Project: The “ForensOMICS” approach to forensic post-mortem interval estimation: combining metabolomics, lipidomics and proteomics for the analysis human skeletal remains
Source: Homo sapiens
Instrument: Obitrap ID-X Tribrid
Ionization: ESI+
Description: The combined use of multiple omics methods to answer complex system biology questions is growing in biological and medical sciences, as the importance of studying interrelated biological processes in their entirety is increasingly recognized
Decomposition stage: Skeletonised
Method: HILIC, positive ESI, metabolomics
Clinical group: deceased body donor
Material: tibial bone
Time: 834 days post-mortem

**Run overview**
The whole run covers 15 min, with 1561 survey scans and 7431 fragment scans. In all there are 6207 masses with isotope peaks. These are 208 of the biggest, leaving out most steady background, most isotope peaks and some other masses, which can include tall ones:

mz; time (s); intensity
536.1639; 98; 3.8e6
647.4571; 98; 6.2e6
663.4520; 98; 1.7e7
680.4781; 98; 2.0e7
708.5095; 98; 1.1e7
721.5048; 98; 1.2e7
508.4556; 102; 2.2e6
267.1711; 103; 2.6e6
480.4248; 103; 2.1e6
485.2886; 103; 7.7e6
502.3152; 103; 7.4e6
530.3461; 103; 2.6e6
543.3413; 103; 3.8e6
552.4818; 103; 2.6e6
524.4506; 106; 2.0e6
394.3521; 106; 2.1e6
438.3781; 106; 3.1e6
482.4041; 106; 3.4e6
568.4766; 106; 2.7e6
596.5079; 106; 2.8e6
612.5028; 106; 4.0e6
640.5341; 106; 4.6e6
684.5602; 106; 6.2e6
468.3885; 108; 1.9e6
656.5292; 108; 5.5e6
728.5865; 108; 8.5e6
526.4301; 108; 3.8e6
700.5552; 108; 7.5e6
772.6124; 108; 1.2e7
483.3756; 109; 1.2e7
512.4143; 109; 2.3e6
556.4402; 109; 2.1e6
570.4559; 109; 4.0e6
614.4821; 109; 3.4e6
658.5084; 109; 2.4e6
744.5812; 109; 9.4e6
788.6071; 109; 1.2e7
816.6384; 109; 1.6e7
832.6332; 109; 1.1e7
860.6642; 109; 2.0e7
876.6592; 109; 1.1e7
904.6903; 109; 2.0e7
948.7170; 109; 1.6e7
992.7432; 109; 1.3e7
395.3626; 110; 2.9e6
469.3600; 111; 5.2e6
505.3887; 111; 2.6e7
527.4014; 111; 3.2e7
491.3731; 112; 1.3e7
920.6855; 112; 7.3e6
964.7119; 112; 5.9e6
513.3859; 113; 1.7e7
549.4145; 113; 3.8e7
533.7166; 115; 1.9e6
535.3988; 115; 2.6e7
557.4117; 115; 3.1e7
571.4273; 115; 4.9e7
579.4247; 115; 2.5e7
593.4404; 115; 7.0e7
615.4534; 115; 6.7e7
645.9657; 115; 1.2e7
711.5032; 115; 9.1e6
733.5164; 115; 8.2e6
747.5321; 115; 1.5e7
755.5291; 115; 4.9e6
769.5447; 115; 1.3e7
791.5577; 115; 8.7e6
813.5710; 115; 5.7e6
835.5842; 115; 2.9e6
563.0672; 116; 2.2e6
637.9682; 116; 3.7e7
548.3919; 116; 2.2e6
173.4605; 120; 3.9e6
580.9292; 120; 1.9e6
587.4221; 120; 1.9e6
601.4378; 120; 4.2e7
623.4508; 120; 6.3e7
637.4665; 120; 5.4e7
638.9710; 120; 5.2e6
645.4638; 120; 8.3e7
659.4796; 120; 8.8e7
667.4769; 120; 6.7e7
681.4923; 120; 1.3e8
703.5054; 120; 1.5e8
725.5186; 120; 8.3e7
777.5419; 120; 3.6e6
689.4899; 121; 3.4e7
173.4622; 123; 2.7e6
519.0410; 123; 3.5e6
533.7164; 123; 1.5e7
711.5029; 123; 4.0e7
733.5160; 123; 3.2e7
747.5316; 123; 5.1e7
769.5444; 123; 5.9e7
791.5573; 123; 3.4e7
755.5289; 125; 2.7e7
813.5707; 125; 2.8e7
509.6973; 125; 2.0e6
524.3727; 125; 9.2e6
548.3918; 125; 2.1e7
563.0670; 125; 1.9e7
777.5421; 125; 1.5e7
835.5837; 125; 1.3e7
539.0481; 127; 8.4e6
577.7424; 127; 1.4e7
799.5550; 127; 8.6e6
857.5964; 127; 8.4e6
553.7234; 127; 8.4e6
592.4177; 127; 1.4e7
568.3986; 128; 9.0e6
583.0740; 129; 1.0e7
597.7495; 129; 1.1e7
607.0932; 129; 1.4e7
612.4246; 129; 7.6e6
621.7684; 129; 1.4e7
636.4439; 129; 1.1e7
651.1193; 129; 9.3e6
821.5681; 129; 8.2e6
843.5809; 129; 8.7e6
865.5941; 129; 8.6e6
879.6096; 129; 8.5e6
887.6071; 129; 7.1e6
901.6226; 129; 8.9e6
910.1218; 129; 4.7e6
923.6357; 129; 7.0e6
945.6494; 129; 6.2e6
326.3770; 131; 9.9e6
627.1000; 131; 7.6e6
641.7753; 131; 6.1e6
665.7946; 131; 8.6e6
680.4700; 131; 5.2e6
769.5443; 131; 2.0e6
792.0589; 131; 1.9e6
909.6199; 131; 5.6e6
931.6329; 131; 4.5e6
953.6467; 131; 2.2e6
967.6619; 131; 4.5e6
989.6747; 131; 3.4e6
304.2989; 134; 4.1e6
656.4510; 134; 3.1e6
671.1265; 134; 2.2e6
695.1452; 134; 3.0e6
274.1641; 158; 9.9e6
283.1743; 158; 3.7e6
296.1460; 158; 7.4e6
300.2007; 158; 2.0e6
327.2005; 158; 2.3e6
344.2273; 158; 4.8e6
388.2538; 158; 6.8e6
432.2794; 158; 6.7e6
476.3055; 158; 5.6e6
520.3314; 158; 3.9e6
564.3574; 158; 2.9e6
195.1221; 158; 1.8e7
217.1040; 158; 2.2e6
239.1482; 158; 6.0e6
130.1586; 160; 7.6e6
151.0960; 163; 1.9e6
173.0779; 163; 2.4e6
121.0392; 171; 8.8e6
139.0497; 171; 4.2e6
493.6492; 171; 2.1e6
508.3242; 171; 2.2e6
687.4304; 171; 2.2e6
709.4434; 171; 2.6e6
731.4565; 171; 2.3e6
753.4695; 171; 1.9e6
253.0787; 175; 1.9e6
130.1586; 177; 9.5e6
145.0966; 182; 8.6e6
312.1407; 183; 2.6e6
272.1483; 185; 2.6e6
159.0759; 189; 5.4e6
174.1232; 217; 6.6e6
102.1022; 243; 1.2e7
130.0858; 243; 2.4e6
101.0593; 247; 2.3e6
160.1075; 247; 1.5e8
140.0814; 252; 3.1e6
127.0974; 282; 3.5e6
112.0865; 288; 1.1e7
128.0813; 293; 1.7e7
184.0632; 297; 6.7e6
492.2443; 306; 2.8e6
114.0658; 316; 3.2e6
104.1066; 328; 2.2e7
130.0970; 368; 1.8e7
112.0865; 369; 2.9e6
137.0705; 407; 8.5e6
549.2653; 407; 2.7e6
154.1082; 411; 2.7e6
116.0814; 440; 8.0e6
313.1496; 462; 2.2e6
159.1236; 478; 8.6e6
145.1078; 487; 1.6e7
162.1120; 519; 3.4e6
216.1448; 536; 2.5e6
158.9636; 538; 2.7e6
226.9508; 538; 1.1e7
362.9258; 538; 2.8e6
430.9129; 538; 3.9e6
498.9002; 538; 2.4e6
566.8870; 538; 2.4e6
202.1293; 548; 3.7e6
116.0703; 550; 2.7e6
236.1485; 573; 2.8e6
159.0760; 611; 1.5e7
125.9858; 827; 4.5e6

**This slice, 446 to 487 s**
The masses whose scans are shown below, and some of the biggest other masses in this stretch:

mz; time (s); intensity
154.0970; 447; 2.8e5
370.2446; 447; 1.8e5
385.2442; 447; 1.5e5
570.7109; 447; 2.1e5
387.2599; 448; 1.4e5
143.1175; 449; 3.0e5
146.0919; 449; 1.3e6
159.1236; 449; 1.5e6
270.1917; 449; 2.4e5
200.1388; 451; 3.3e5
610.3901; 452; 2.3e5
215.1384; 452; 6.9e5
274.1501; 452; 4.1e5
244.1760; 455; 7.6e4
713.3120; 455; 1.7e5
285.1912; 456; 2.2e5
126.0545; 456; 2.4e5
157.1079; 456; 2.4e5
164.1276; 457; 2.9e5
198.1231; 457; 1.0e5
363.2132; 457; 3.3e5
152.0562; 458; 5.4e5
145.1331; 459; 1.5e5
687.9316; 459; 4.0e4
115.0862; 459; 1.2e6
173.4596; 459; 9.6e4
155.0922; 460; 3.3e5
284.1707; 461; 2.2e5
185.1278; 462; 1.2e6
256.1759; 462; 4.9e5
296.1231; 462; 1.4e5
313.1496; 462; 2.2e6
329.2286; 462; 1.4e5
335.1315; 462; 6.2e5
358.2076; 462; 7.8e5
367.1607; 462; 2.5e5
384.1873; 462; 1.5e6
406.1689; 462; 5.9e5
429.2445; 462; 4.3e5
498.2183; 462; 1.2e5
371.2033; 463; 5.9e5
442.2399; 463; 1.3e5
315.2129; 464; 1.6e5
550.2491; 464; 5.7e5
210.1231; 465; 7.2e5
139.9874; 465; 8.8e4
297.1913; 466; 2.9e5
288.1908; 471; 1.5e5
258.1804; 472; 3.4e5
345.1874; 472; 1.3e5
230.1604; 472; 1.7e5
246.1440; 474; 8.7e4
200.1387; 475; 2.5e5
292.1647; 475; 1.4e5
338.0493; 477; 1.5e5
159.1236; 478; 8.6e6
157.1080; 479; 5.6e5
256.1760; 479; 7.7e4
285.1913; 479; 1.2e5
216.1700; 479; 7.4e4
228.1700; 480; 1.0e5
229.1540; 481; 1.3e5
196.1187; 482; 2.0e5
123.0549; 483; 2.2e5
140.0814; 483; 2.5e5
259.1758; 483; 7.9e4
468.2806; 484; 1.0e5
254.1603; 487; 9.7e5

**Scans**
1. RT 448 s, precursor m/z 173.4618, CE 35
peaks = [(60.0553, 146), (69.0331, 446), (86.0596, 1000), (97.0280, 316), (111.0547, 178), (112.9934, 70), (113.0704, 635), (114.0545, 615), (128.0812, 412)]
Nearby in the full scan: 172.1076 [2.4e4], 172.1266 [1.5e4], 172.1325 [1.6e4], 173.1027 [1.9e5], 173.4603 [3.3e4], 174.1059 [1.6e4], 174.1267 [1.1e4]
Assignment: No confident formula. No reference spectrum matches. The spectrum may be mixed.

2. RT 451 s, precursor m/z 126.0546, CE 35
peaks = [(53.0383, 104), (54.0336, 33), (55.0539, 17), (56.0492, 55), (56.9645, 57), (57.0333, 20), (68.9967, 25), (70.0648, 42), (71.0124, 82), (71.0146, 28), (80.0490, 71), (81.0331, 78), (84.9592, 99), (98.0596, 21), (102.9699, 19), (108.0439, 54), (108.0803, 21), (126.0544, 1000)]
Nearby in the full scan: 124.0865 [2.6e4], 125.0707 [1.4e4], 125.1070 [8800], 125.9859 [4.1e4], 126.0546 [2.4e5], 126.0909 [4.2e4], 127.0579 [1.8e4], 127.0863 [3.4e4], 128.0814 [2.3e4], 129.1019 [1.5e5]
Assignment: Ion C6H8NO2+, likely [M+H]+ of C6H7NO2; structure open. Estimated probability 0.78.
Structure candidates for C6H7NO2 [M+H]+, most likely first:
- 0.09 7-methyl-4H-1,4-oxazepin-5-one, CC1=CC(=O)NC=CO1
- 0.06 2-methyl-4H-1,4-oxazepin-5-one, CC1=CNC(=O)C=CO1
- 0.04 Cc1occc(=O)c1N (in silico)
- 0.03 2-methyl-1,4-oxazepin-6-ol, CC1=CN=CC(O)=CO1
- 0.03 Cc1c(N)occc1=O (in silico)
- 0.75 none of these
Peak assignments:
- 126.0544 C6H8NO2+ (precursor)
- 108.0439 C6H6NO+ loss of H2O
- 98.0596 C5H8NO+ loss of CO
- 81.0331 C5H5O+ loss of CH3NO
- 80.0490 C5H6N+ loss of CH2O2
- 71.0124 C3H3O2+ loss of C3H5N
- 70.0648 C4H8N+ loss of C2O2
- 68.9967 C3HO2+ loss of C3H7N
- 57.0333 C3H5O+ loss of C3H3NO
- 56.0492 C3H6N+ loss of C3H2O2
- 55.0539 C4H7+ loss of C2HNO2
- 54.0336 C3H4N+ loss of C3H4O2
- 53.0383 C4H5+ loss of C2H3NO2

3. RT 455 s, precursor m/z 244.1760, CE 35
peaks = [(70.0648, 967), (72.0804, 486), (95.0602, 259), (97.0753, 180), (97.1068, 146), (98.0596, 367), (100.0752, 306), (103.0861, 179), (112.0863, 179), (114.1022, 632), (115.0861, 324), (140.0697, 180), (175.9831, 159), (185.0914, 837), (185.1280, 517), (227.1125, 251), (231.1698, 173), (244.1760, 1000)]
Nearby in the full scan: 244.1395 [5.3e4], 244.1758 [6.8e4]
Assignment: Best ion formula, uncertain: C10H22N5O2+. Estimated probability 0.51.
Peak assignments:
- 244.1760 C10H22N5O2+ (precursor)
- 185.1280 C9H17N2O2+ loss of CH5N3
- 140.0697 C7H10NO2+
- 115.0861 C5H11N2O+
- 114.1022 C5H12N3+
- 112.0863 C5H10N3+
- 103.0861 C4H11N2O+
- 100.0752 C5H10NO+
- 98.0596 C5H8NO+
- 97.0753 C5H9N2+
- 95.0602 C5H7N2+
- 72.0804 C4H10N+
- 70.0648 C4H8N+

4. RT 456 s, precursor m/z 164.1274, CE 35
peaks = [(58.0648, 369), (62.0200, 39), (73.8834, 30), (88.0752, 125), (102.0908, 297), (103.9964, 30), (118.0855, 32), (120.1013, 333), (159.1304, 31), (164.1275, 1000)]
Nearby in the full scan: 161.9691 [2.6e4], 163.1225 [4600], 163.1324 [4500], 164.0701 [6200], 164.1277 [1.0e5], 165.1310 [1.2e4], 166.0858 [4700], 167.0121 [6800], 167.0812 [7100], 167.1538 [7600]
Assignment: [M]+ of C7H18NO3, probably tris(2-hydroxyethyl)-methylazanium, C[N+](CCO)(CCO)CCO. Estimated probability 0.74. Likely class: Organonitrogen compounds.
Structure candidates for C7H18NO3 [M]+, most likely first:
- 0.74 tris(2-hydroxyethyl)-methylazanium, C[N+](CCO)(CCO)CCO
- 0.26 none of these
Peak assignments:
- 164.1275 C7H18NO3+ (precursor)
- 120.1013 C5H14NO2+ loss of C2H4O
- 118.0855 C5H12NO2+ loss of C2H6O
- 102.0908 C5H12NO+ loss of C2H6O2
- 88.0752 C4H10NO+ loss of C3H8O2
- 58.0648 C3H8N+

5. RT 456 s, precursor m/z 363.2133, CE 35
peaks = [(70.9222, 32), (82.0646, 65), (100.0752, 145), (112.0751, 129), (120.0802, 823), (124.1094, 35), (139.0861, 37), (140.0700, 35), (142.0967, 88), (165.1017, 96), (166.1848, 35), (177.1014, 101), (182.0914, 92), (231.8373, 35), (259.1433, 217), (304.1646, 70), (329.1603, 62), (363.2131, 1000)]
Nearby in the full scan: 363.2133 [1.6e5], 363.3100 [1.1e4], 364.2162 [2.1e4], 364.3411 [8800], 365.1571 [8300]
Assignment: Ion C17H27N6O3+, likely [M+H]+ of C17H26N6O3; structure open. Estimated probability 0.94.
Structure candidates for C17H26N6O3 [M+H]+, most likely first:
- 0.20 NC(=O)C(Cc1ccccc1)NC(=O)CNC(=O)CCCCN=C(N)N (in silico)
- 0.80 none of these
Peak assignments:
- 363.2131 C17H27N6O3+ (precursor)
- 304.1646 C16H22N3O3+ loss of CH5N3
- 259.1433 C15H19N2O2+
- 182.0914 C8H12N3O2+
- 177.1014 C10H13N2O+
- 165.1017 C9H13N2O+
- 142.0967 C6H12N3O+
- 140.0700 C7H10NO2+
- 139.0861 C7H11N2O+
- 120.0802 C8H10N+
- 112.0751 C6H10NO+
- 100.0752 C5H10NO+
- 82.0646 C5H8N+

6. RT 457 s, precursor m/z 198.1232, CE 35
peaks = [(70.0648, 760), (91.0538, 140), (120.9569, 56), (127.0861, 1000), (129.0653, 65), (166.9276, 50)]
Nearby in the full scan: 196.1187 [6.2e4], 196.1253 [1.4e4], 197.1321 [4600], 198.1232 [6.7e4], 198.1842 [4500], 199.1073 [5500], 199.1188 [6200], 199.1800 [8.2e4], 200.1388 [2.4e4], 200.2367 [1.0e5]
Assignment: Ion C9H16N3O2+, likely [M+H]+ of C9H15N3O2; structure open. Estimated probability 0.78.
Peak assignments:
- 129.0653 C5H9N2O2+ loss of C4H7N
- 127.0861 C6H11N2O+ loss of C3H5NO
- 91.0538 C7H7+
- 70.0648 C4H8N+

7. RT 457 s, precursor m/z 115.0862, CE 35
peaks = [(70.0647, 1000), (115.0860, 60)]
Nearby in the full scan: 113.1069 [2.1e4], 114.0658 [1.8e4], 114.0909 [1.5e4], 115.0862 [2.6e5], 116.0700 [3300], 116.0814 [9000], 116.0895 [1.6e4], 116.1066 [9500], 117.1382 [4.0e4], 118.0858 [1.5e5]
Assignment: Ion C5H11N2O+, likely [M+H]+ of C5H10N2O; structure open. This scan alone may not settle the call. Estimated probability 0.72.
Structure candidates for C5H10N2O [M+H]+, most likely first:
- 0.10 prolinamide, NC(=O)C1CCCN1
- 0.03 3-aminopiperidin-2-one, NC1CCCNC1=O
- 0.87 none of these
Peak assignments:
- 115.0860 C5H11N2O+ (precursor)
- 70.0647 C4H8N+ loss of CH3NO

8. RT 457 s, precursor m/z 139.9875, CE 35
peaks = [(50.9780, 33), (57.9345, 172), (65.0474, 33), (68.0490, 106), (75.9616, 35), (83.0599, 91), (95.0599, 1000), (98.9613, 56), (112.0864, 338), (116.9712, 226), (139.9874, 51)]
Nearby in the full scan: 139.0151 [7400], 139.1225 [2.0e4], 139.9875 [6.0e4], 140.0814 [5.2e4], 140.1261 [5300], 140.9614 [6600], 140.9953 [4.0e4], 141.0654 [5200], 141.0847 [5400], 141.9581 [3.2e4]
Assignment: Likely inorganic or metal-containing ion. This scan alone may not settle the call. Estimated probability 0.78.

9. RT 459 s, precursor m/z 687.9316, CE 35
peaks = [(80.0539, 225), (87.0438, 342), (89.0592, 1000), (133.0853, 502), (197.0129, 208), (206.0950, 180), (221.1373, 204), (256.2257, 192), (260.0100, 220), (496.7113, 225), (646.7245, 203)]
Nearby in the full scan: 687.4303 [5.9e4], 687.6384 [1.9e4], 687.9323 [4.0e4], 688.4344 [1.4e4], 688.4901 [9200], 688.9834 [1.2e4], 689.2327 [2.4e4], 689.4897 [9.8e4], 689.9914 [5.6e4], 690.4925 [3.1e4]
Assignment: No confident formula. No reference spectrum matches. The spectrum may be mixed.

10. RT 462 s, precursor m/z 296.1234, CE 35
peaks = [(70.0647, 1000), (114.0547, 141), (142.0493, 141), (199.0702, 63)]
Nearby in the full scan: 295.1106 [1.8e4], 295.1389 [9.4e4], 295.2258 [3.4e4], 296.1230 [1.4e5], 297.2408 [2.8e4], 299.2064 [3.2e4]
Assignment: The ion is C13H18N3O5+. Estimated probability 0.94.
Peak assignments:
- 199.0702 C8H11N2O4+ loss of C5H7NO
- 142.0493 C6H8NO3+
- 114.0547 C5H8NO2+
- 70.0647 C4H8N+

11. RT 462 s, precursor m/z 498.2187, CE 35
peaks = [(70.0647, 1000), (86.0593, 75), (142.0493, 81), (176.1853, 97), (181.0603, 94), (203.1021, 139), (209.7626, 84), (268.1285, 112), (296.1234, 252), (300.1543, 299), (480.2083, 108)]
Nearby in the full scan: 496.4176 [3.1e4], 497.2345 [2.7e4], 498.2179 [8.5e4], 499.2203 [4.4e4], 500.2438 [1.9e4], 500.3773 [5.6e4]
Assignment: Mass differences fit H2O to 480.2083. Formula candidates: C24H33N3NaO7+, score 0.23. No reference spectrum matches.

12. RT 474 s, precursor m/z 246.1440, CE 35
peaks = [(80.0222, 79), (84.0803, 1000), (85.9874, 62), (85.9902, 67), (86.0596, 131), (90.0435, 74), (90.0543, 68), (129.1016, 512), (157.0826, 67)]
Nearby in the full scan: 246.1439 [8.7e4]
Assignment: The ion is C10H20N3O4+. Estimated probability 0.99. Likely class: Carboxylic acids and derivatives.
Peak assignments:
- 129.1016 C6H13N2O+
- 90.0543 C3H8NO2+
- 86.0596 C4H8NO+
- 85.9874 C2NO3+
- 84.0803 C5H10N+

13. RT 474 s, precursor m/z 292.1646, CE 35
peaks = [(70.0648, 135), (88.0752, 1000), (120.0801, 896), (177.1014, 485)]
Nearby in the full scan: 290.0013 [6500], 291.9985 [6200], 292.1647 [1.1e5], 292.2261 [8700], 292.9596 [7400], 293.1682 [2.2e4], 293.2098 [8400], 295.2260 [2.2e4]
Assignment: Ion C15H22N3O3+, likely [M+H]+ of C15H21N3O3; structure open. Estimated probability 0.99. Likely class: Carboxylic acids and derivatives.
Structure candidates for C15H21N3O3 [M+H]+, most likely first:
- 0.15 NCC(=O)NC(Cc1ccccc1)C(=O)N1CCOCC1 (in silico)
- 0.08 NCC(=O)NC(Cc1ccccc1)C(=O)N1CCC(O)C1 (in silico)
- 0.77 none of these
Peak assignments:
- 177.1014 C10H13N2O+
- 120.0801 C8H10N+
- 88.0752 C4H10NO+
- 70.0648 C4H8N+

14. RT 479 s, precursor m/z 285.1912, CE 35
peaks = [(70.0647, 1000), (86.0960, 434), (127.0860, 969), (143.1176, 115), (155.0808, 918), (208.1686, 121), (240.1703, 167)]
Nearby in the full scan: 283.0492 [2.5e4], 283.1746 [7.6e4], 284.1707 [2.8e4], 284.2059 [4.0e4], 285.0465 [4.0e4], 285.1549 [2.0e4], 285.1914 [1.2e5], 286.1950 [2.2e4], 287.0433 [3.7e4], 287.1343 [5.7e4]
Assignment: Ion C13H25N4O3+, likely [M+H]+ of C13H24N4O3; structure open. Estimated probability 0.97. Likely class: Polypeptides.
Structure candidates for C13H24N4O3 [M+H]+, most likely first:
- 0.06 CC(C)CC(NC(=O)C1CCCN1C(=O)CN)C(N)=O (in silico)
- 0.04 CCC(C)C(NC(=O)C1CCCN1C(=O)CN)C(N)=O (in silico)
- 0.90 none of these
Peak assignments:
- 240.1703 C12H22N3O2+ loss of CH3NO
- 155.0808 C7H11N2O2+
- 143.1176 C7H15N2O+
- 127.0860 C6H11N2O+
- 86.0960 C5H12N+
- 70.0647 C4H8N+

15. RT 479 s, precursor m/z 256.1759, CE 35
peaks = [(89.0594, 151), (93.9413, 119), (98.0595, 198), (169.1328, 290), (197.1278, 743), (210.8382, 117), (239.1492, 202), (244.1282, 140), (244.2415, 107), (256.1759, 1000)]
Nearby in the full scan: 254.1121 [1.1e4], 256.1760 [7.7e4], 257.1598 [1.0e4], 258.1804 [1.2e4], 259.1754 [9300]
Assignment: Ion C11H22N5O2+, likely [M+H]+ of C11H21N5O2; structure open. Estimated probability 0.94.
Structure candidates for C11H21N5O2 [M+H]+, most likely first:
- 0.15 CC(C)C1NC(=O)C(CCCNC(=N)N)NC1=O (in silico)
- 0.03 CC1CC(C(N)=O)NC(=O)C1CCCN=C(N)N
- 0.03 CC1CC(NC(=O)CCCCN=C(N)N)C(=O)N1
- 0.79 none of these
Peak assignments:
- 256.1759 C11H22N5O2+ (precursor)
- 239.1492 C11H19N4O2+ loss of NH3
- 197.1278 C10H17N2O2+ loss of CH5N3
- 169.1328 C9H17N2O+ loss of C2H5N3O
- 98.0595 C5H8NO+

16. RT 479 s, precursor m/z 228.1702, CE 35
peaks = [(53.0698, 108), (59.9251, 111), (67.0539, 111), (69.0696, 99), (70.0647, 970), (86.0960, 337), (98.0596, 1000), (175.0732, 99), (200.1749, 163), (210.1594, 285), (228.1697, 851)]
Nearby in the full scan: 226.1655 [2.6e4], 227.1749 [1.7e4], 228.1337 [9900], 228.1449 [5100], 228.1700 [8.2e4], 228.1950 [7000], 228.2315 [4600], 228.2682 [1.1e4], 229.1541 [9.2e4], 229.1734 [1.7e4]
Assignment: Ion C11H22N3O2+, likely [M+H]+ of C11H21N3O2; structure open. Estimated probability 0.89. Likely class: Carboxylic acids and derivatives.
Structure candidates for C11H21N3O2 [M+H]+, most likely first:
- 0.20 NCCCCCNC(=O)C1CCCN1C=O (in silico)
- 0.80 none of these
Peak assignments:
- 228.1697 C11H22N3O2+ (precursor)
- 210.1594 C11H20N3O+ loss of H2O
- 200.1749 C10H22N3O+ loss of CO
- 98.0596 C5H8NO+
- 86.0960 C5H12N+
- 70.0647 C4H8N+
- 69.0696 C5H9+
- 67.0539 C5H7+

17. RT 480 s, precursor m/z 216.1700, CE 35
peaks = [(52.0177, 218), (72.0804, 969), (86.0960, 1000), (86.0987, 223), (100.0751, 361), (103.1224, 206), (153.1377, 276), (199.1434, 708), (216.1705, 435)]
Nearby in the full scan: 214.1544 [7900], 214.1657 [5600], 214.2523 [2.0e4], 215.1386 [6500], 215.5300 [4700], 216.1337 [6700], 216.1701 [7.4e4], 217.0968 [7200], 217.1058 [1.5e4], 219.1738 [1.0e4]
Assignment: Ion C10H22N3O2+, likely [M+H]+ of C10H21N3O2; structure open. Estimated probability 0.86. Likely class: Carboxylic acids and derivatives.
Peak assignments:
- 216.1705 C10H22N3O2+ (precursor)
- 199.1434 C10H19N2O2+ loss of NH3
- 153.1377 C9H17N2+ loss of CH5NO2
- 103.1224 C5H15N2+
- 100.0751 C5H10NO+
- 86.0960 C5H12N+
- 72.0804 C4H10N+
- 52.0177 C3H2N+

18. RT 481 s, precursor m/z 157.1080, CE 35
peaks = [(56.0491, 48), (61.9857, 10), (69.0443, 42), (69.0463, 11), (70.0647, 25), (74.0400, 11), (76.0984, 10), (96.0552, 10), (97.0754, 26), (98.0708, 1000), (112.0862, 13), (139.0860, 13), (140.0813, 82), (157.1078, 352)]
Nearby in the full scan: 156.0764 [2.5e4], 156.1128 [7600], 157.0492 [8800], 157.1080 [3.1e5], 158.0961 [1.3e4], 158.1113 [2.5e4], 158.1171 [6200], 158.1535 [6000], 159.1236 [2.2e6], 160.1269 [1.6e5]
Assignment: The ion is C6H13N4O+. Estimated probability 0.99.
Structure candidates for C6H12N4O [M+H]+, most likely first:
- 0.15 3-(4,5-dihydro-1H-imidazol-2-ylamino)propanamide, NC(=O)CCNC1=NCCN1
- 0.04 NC(=O)CC1CCN=C(N)N1 (in silico)
- 0.04 NC(=O)CCN1CCN=C1N (in silico)
- 0.77 none of these
Peak assignments:
- 157.1078 C6H13N4O+ (precursor)
- 140.0813 C6H10N3O+ loss of NH3
- 98.0708 C4H8N3+ loss of C2H5NO
- 69.0443 C3H5N2+ loss of C3H8N2O
- 56.0491 C3H6N+

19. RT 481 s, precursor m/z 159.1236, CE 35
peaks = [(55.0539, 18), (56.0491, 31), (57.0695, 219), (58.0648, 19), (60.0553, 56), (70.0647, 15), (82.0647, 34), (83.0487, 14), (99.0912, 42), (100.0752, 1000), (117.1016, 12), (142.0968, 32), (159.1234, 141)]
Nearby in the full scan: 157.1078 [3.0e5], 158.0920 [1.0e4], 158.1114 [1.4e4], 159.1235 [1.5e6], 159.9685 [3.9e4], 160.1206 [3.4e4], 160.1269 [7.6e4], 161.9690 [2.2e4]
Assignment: Ion C6H15N4O+, likely [M+H]+ of C6H14N4O; structure open. Estimated probability 0.99.
Peak assignments:
- 159.1234 C6H15N4O+ (precursor)
- 100.0752 C5H10NO+ loss of CH5N3
- 99.0912 C5H11N2+ loss of CH4N2O
- 57.0695 C4H9+

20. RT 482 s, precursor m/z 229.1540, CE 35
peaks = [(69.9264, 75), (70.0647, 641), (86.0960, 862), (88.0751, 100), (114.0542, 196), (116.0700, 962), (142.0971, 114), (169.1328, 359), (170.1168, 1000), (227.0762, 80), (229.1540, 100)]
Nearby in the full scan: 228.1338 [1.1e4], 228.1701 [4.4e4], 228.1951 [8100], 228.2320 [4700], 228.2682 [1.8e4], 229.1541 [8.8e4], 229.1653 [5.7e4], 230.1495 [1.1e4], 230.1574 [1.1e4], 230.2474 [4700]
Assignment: Ion C11H21N2O3+, likely [M+H]+ of C11H20N2O3; structure open. Estimated probability 0.89. Likely class: Carboxylic acids and derivatives.
Peak assignments:
- 229.1540 C11H21N2O3+ (precursor)
- 170.1168 C9H16NO2+ loss of C2H5NO
- 169.1328 C9H17N2O+ loss of C2H4O2
- 116.0700 C5H10NO2+
- 114.0542 C5H8NO2+
- 88.0751 C4H10NO+
- 86.0960 C5H12N+
- 70.0647 C4H8N+

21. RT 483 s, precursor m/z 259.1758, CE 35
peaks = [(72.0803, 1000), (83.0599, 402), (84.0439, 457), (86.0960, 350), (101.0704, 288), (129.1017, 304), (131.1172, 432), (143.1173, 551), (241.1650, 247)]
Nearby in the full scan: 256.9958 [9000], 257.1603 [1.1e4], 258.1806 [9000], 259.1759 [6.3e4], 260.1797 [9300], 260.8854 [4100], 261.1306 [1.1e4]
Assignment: Ion C11H23N4O3+, likely [M+H]+ of C11H22N4O3; structure open. Estimated probability 0.85.
Peak assignments:
- 241.1650 C11H21N4O2+ loss of H2O
- 143.1173 C7H15N2O+
- 131.1172 C6H15N2O+
- 129.1017 C6H13N2O+
- 101.0704 C4H9N2O+
- 86.0960 C5H12N+
- 84.0439 C4H6NO+
- 83.0599 C4H7N2+
- 72.0803 C4H10N+

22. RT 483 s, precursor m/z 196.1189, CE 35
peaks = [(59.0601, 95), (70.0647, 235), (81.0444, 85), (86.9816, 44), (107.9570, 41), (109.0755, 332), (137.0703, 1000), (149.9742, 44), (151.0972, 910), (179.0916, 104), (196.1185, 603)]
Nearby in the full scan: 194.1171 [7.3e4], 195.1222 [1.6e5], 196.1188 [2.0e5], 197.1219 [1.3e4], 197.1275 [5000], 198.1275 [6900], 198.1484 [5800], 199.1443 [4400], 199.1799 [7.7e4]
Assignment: Ion C8H14N5O+, likely [M+H]+ of C8H13N5O; structure open. Estimated probability 0.75.
Peak assignments:
- 196.1185 C8H14N5O+ (precursor)
- 179.0916 C8H11N4O+ loss of NH3
- 151.0972 C7H11N4+ loss of CH3NO
- 137.0703 C7H9N2O+ loss of CH5N3
- 109.0755 C6H9N2+ loss of C2H5N3O
- 81.0444 C4H5N2+
- 70.0647 C4H8N+
- 59.0601 C2H7N2+

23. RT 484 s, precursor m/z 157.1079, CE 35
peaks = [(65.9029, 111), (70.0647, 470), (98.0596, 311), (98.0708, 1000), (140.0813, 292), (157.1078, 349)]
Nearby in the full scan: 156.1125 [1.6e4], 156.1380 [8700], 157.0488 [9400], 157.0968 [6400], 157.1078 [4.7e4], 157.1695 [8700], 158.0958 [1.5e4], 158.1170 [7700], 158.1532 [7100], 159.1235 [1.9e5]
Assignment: Ion C6H13N4O+, likely [M+H]+ of C6H12N4O; structure open. Estimated probability 0.86.
Structure candidates for C6H12N4O [M+H]+, most likely first:
- 0.09 2-amino-4-(3-aminopropyl)-1,4-dihydroimidazol-5-one, NCCCC1N=C(N)NC1=O
- 0.05 6-hydrazinylidene-5,5-dimethyldiazinan-3-one, CC1(C)CC(=O)NNC1=NN
- 0.05 2-(6-oxopiperidin-3-yl)guanidine, NC(N)=NC1CCC(=O)NC1
- 0.81 none of these
Peak assignments:
- 157.1078 C6H13N4O+ (precursor)
- 140.0813 C6H10N3O+ loss of NH3
- 98.0708 C4H8N3+ loss of C2H5NO
- 98.0596 C5H8NO+ loss of CH5N3
- 70.0647 C4H8N+ loss of C2H5N3O

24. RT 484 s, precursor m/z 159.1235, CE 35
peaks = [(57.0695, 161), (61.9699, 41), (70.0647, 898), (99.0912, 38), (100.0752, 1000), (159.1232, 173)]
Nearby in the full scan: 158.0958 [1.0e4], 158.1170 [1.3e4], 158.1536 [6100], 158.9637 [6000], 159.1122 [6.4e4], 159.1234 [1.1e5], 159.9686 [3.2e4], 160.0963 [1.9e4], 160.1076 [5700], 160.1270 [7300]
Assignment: Ion C6H15N4O+, likely [M+H]+ of C6H14N4O; structure open. Estimated probability 0.97.
Structure candidates for C6H14N4O [M+H]+, most likely first:
- 0.13 2-[(4S)-4-amino-5-oxopentyl]guanidine, N=C(N)NCCCC(N)C=O
- 0.03 N-[3-(diaminomethylideneamino)propyl]acetamide, CC(=O)NCCCN=C(N)N
- 0.84 none of these
Peak assignments:
- 159.1232 C6H15N4O+ (precursor)
- 100.0752 C5H10NO+ loss of CH5N3
- 70.0647 C4H8N+ loss of C2H7N3O
- 57.0695 C4H9+

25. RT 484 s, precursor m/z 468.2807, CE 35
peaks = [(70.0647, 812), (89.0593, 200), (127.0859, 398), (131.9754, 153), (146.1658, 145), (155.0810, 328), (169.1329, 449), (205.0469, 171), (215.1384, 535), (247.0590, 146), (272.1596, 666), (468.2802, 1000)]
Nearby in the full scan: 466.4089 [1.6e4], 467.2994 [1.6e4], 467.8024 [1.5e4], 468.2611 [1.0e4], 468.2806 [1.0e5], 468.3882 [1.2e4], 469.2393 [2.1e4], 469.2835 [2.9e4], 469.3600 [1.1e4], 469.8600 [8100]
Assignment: Ion C22H38N5O6+, likely [M+H]+ of C22H37N5O6; structure open. Estimated probability 0.93. Likely class: Polypeptides.
Structure candidates for C22H37N5O6 [M+H]+, most likely first:
- 0.22 CC(C)C(NC(=O)C1CCCN1C(=O)CNC(=O)C(NC(=O)C1CCCN1)C(C)C)C(=O)O (in silico)
- 0.78 none of these
Peak assignments:
- 468.2802 C22H38N5O6+ (precursor)
- 272.1596 C12H22N3O4+
- 247.0590 C13H11O5+
- 215.1384 C10H19N2O3+
- 205.0469 C9H7N3O3+•
- 169.1329 C9H17N2O+
- 155.0810 C7H11N2O2+
- 127.0859 C6H11N2O+
- 70.0647 C4H8N+

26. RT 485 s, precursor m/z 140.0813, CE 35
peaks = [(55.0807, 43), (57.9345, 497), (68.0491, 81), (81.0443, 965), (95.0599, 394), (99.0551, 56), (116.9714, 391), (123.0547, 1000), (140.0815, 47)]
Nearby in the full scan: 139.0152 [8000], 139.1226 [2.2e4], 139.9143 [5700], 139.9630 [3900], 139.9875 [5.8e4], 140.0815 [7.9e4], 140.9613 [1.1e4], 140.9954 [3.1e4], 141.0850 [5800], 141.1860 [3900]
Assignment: Ion C6H10N3O+, likely [M+H]+ of C6H9N3O; structure open. Estimated probability 0.98.
Structure candidates for C6H9N3O [M+H]+, most likely first:
- 0.10 3-(1H-imidazol-5-yl)propanamide, NC(=O)CCc1cnc[nH]1
- 0.90 none of these
Peak assignments:
- 140.0815 C6H10N3O+ (precursor)
- 123.0547 C6H7N2O+ loss of NH3
- 99.0551 C4H7N2O+ loss of C2H3N
- 95.0599 C5H7N2+ loss of CH3NO
- 81.0443 C4H5N2+ loss of C2H5NO
- 68.0491 C4H6N+ loss of C2H4N2O

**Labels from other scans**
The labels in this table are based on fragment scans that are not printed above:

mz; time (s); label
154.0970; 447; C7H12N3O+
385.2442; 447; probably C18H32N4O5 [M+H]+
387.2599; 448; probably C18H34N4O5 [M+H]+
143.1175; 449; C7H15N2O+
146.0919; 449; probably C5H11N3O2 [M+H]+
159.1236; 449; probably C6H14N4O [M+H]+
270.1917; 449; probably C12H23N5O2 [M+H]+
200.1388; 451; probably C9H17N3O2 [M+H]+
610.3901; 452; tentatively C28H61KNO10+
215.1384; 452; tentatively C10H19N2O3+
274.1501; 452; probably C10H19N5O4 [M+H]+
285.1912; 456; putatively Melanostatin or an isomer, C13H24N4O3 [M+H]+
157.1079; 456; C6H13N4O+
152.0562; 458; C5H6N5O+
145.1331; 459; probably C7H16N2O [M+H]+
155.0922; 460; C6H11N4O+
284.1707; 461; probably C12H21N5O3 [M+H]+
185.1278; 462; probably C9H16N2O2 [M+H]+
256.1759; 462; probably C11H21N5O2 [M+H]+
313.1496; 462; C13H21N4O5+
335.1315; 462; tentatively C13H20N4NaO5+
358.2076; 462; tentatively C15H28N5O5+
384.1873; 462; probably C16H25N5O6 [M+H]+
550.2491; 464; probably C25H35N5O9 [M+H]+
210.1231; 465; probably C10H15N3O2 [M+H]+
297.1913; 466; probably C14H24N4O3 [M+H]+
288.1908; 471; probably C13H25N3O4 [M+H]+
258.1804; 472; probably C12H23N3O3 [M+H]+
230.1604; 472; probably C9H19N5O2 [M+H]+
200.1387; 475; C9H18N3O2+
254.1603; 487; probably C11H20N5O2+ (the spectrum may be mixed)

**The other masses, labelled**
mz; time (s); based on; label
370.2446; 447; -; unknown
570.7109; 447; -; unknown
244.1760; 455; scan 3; tentatively C10H22N5O2+
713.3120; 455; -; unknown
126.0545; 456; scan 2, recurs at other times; probably C6H7NO2 [M+H]+ (perhaps background, or a peak's tail)
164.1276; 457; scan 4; likely tris(2-hydroxyethyl)-methylazanium, C7H18NO3 [M]+, usually a lab contaminant
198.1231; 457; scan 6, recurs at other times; probably C9H15N3O2 [M+H]+ (perhaps background, or a peak's tail)
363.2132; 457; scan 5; probably C17H26N6O3 [M+H]+
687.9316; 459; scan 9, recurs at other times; unknown (perhaps background, or a peak's tail)
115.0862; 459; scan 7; probably C5H10N2O [M+H]+
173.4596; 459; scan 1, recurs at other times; unknown (perhaps background, or a peak's tail)
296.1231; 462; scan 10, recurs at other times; C13H18N3O5+ (perhaps background, or a peak's tail)
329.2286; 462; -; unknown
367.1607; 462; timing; probably [M+H-NH3]+ of the molecule that gives 384.1873 (C16H25N5O6)
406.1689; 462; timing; probably [M+Na]+ of the molecule that gives 384.1873 (C16H25N5O6)
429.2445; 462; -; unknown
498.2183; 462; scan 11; unknown
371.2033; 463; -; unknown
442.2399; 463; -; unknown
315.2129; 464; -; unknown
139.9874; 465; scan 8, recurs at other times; probably an inorganic or metal-containing ion (perhaps background, or a peak's tail)
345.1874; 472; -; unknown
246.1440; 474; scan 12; C10H20N3O4+
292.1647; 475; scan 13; probably C15H21N3O3 [M+H]+
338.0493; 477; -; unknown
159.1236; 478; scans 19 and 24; probably C6H14N4O [M+H]+
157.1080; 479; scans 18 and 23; probably C6H12N4O [M+H]+
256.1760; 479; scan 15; probably C11H21N5O2 [M+H]+
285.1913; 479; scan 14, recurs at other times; probably C13H24N4O3 [M+H]+ (perhaps background, or a peak's tail)
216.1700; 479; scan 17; probably C10H21N3O2 [M+H]+
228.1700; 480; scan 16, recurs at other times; probably C11H21N3O2 [M+H]+ (perhaps background, or a peak's tail)
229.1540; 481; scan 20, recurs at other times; probably C11H20N2O3 [M+H]+ (perhaps background, or a peak's tail)
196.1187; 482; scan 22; probably C8H13N5O [M+H]+
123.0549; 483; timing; probably [M+H-NH3]+ of the molecule that gives 140.0814 (C6H9N3O)
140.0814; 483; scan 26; probably C6H9N3O [M+H]+
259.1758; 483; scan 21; probably C11H22N4O3 [M+H]+
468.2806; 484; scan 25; probably C22H37N5O6 [M+H]+

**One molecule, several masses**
- At 462 s, 3 masses probably come from one molecule, C16H25N5O6: 384.1873 [M+H]+, 406.1689 [M+Na]+ and 367.1607 [M+H-NH3]+.
- At 483 s, 2 masses probably come from one molecule, C6H9N3O: 140.0814 [M+H]+ and 123.0549 [M+H-NH3]+.